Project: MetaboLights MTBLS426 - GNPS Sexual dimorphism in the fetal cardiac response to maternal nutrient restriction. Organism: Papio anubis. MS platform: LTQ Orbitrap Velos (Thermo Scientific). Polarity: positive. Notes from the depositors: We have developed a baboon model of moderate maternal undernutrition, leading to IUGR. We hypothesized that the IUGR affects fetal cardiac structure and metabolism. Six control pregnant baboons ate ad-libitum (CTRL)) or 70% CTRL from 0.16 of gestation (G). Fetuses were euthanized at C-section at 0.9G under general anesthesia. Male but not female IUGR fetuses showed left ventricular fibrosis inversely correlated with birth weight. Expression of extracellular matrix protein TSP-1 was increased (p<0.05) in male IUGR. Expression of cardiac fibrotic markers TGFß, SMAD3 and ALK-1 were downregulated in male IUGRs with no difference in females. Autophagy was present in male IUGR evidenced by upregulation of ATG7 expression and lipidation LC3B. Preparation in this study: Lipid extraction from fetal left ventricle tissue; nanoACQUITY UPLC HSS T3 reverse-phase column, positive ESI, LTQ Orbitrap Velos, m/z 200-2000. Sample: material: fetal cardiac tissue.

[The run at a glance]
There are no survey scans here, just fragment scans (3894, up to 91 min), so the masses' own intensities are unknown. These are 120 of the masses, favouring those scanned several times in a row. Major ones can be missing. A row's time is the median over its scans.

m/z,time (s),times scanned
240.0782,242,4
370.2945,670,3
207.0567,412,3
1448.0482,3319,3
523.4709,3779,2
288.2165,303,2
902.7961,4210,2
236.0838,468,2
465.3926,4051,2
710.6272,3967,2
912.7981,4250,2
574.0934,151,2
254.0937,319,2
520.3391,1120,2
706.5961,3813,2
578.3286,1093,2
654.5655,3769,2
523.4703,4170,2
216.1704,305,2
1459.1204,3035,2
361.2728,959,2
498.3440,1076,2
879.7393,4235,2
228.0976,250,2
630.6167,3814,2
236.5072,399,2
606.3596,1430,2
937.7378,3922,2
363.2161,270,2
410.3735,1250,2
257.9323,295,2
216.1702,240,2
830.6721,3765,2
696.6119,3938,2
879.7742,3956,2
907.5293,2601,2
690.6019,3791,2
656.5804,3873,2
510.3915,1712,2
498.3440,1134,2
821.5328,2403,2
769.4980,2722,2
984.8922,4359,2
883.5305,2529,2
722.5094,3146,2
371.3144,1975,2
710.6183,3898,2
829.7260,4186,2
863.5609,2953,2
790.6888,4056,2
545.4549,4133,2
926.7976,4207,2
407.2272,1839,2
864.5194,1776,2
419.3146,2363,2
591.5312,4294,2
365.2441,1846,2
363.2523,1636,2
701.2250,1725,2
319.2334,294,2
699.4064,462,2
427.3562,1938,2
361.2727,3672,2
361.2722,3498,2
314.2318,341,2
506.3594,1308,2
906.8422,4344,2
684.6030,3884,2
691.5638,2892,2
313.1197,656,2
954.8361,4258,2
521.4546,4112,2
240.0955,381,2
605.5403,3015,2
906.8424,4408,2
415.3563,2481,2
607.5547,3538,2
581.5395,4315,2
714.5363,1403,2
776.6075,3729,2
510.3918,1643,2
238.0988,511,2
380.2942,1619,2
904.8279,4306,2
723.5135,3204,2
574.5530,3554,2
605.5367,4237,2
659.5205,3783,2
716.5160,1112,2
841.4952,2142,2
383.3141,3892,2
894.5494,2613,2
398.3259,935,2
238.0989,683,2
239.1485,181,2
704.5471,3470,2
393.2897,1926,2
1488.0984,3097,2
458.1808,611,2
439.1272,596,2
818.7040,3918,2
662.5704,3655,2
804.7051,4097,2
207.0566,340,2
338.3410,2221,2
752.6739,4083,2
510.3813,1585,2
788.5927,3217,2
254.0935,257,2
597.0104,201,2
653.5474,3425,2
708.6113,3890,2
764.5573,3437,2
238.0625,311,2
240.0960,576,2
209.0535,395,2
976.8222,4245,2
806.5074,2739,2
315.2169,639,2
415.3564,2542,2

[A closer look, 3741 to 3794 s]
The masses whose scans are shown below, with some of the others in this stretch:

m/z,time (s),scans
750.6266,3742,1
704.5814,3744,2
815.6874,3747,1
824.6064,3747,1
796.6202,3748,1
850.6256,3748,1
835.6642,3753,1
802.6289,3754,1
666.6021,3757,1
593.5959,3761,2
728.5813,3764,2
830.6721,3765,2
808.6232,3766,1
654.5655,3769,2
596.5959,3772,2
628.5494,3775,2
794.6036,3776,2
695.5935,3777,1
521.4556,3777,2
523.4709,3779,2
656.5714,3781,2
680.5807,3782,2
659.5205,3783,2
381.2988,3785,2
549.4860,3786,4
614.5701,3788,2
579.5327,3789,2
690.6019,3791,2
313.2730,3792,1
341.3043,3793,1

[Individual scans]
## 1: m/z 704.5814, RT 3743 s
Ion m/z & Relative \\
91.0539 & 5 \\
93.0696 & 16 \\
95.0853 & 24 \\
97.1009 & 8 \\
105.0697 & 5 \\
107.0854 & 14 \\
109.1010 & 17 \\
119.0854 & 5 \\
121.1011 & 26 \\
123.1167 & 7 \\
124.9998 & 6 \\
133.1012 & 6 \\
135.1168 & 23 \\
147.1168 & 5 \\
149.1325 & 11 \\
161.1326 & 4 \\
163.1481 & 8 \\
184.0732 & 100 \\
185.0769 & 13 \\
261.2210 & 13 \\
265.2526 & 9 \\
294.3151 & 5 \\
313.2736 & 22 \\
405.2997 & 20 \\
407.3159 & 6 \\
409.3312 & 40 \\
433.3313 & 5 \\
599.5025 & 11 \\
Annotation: By mass alone: 163.1481 C12H19+, 149.1325 C11H17+, 135.1168 C10H15+, 133.1012 C10H13+, 123.1167 C9H15+, 121.1011 C9H13+, 109.1010 C8H13+, 107.0854 C8H11+, 97.1009 C7H13+, 95.0853 C7H11+, 93.0696 C7H9+, 91.0539 C7H7+. No formula scored well. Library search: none.

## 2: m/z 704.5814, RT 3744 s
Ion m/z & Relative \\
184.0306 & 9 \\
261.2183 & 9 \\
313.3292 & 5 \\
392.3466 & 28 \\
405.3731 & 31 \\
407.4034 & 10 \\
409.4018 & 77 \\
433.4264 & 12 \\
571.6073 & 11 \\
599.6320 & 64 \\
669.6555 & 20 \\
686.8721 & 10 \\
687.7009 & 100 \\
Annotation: Ion formula probably C43H78NO6+. A better scan would help confirm this. Much of the strong signal is not assigned to this ion.

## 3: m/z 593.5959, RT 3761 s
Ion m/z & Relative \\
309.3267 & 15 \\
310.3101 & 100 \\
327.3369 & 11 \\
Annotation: Likely CCCCCCCCCCCCCCCCCC(=O)NCCNC(=O)CCCCCCCCCCCCCCCCC or a close isomer (C38H76N2O2, [M+H]+). Confidence 0.75. Likely class: Fatty Acyls.
Fragment ions:
327.3369 C20H43N2O+
310.3101 C20H40NO+
309.3267 C20H41N2+

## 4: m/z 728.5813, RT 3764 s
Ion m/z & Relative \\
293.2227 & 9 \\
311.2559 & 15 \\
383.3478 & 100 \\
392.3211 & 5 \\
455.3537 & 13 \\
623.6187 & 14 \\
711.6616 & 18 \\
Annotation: The ion is C45H78NO6+. A better scan would help confirm this. Much of the strong signal is not assigned to this ion.

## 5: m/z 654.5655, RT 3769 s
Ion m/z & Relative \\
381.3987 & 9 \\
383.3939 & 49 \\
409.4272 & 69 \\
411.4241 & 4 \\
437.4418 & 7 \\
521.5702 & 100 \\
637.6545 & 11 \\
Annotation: The ion is C39H76NO6+. A better scan would help confirm this.

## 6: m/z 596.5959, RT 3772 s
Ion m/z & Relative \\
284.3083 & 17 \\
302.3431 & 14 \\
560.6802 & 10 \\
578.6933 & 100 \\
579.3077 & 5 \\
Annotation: Ion formula probably C38H78NO3+. Much of the strong signal is not assigned to this ion.

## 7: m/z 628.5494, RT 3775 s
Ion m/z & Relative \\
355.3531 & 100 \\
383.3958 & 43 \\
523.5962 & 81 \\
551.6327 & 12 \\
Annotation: The ion is C37H74NO6+. A better scan would help confirm this. Much of the strong signal is not assigned to this ion.

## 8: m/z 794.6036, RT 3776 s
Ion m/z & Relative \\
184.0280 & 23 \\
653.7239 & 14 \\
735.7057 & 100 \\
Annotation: Ion formula probably C46H85NO7P+. A better scan would help confirm this. Much of the strong signal is not assigned to this ion.

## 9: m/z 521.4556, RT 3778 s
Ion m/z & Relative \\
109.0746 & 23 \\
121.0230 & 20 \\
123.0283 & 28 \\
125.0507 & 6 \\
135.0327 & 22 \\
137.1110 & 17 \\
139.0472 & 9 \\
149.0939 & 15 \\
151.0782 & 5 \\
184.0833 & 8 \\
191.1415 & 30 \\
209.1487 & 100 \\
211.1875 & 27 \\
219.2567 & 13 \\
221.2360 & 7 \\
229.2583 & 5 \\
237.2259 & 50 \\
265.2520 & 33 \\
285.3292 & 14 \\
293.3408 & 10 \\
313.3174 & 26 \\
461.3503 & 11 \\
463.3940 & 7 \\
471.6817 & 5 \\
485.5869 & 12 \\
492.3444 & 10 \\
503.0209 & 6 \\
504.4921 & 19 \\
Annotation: The ion is C33H61O4+. A better scan would help confirm this. Much of the strong signal is not assigned to this ion.

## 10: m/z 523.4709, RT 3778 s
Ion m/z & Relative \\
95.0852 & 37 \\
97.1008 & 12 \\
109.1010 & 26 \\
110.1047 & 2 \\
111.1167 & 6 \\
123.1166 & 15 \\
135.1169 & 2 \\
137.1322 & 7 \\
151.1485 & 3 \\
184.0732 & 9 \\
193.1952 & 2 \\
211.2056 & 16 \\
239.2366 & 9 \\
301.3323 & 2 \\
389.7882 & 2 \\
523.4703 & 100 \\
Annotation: Ion formula probably C33H63O4+.
Fragment ions:
523.4703 C33H63O4+ precursor
239.2366 C16H31O+
211.2056 C14H27O+
193.1952 C14H25+
151.1485 C11H19+
137.1322 C10H17+
135.1169 C10H15+
123.1166 C9H15+
111.1167 C8H15+
109.1010 C8H13+
97.1008 C7H13+
95.0852 C7H11+

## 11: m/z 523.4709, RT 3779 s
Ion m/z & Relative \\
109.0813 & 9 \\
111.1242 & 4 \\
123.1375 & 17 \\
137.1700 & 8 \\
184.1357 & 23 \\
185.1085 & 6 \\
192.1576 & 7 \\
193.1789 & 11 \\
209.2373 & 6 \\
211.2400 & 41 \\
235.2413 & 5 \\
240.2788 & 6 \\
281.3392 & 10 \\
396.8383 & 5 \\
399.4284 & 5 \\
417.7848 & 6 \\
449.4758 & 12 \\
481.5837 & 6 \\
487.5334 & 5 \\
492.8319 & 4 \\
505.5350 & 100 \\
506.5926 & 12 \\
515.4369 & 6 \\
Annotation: The ion is C33H63O4+. A better scan would help confirm this.

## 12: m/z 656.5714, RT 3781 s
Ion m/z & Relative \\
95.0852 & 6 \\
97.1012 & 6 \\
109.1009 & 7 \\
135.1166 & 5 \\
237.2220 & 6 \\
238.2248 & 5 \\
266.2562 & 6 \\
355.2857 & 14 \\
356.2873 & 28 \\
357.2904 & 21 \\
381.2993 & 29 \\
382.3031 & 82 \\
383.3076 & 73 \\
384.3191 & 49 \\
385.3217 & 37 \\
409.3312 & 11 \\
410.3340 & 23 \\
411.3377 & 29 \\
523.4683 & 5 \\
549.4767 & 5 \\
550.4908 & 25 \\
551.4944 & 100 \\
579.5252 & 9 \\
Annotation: By mass alone: 109.1009 C8H13+, 97.1012 C7H13+, 95.0852 C7H11+. No formula scored well. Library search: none.

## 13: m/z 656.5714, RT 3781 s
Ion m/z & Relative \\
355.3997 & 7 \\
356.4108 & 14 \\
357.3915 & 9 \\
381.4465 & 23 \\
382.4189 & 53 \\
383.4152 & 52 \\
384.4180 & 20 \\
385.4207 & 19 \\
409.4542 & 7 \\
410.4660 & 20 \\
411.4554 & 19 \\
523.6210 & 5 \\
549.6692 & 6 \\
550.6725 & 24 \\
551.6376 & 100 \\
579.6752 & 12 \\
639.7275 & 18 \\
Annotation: Ion formula probably C39H76NO6+. The selected precursor is its M+2 isotope peak.

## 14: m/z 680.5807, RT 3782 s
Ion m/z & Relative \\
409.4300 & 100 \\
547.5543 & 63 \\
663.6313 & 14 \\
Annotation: The ion is C41H78NO6+. A better scan would help confirm this.

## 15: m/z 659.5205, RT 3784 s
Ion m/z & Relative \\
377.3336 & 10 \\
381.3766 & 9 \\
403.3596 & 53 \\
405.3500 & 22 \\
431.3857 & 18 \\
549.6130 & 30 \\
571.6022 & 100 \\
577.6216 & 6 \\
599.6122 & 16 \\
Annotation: The ion is C39H72NaO6+. A better scan would help confirm this. Much of the strong signal is not assigned to this ion.

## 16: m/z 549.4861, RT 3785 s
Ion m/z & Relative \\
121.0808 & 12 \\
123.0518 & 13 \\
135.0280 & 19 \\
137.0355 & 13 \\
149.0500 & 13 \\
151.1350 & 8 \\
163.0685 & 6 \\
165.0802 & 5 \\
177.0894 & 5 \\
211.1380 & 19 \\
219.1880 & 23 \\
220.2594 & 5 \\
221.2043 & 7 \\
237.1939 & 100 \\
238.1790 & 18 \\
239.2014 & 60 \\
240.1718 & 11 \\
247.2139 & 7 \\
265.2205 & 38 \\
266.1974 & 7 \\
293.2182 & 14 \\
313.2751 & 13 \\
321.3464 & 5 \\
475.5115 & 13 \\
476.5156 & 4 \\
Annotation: The ion is C35H65O4+. A better scan would help confirm this. Much of the strong signal is not assigned to this ion.

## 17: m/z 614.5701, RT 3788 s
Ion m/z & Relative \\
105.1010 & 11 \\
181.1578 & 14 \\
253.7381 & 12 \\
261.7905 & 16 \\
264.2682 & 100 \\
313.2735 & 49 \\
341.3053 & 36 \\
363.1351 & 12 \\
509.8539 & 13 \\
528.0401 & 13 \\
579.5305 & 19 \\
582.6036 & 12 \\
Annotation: The ion is C37H76NO5+. A better scan would help confirm this. Confidence 0.98.
Fragment ions:
341.3053 C21H41O3+
313.2735 C19H37O3+
264.2682 C18H34N+
181.1578 C12H21O+

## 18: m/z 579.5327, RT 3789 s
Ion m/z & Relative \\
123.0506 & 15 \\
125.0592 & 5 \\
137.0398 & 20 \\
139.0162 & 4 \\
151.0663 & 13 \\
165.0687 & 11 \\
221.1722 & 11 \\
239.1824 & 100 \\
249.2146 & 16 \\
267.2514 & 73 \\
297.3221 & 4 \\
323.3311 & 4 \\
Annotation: The ion is C37H71O4+. A better scan would help confirm this. Much of the strong signal is not assigned to this ion.

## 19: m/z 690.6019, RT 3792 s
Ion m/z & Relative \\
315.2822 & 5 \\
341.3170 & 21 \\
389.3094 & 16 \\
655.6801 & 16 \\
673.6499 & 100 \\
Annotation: Reads as inorganic or metal-containing ion. Confidence 0.80.

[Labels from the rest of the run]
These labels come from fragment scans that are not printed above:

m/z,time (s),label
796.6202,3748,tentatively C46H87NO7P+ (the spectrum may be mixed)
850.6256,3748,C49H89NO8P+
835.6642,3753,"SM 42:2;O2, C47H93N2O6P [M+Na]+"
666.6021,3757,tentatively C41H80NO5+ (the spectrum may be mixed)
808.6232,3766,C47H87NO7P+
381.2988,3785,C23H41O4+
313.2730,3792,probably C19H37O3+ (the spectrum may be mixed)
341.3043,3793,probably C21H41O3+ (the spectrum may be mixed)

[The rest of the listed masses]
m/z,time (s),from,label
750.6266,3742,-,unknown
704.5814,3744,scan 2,tentatively C43H78NO6+ (the spectrum may be mixed)
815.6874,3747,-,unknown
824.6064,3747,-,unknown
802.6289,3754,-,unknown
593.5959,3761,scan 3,"likely CCCCCCCCCCCCCCCCCC(=O)NCCNC(=O)CCCCCCCCCCCCCCCCC or an isomer, C38H76N2O2 [M+H]+, usually a lab contaminant"
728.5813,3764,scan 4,probably C45H78NO6+ (the spectrum may be mixed)
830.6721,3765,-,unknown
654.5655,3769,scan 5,probably C39H76NO6+
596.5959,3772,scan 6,tentatively C38H78NO3+ (the spectrum may be mixed)
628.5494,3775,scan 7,probably C37H74NO6+ (the spectrum may be mixed)
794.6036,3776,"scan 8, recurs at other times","tentatively C46H85NO7P+ (the spectrum may be mixed) (perhaps background, or a peak's tail)"
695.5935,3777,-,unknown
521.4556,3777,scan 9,probably C33H61O4+ (the spectrum may be mixed)
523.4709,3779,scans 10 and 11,tentatively C33H63O4+
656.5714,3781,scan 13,perhaps an isotope peak of C39H76NO6+
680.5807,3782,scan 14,probably C41H78NO6+
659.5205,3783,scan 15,probably C39H72NaO6+ (the spectrum may be mixed)
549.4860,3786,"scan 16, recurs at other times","probably C35H65O4+ (the spectrum may be mixed) (perhaps background, or a peak's tail)"
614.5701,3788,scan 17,probably C37H76NO5+
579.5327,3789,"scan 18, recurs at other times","probably C37H71O4+ (the spectrum may be mixed) (perhaps background, or a peak's tail)"
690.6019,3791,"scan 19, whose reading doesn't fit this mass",unknown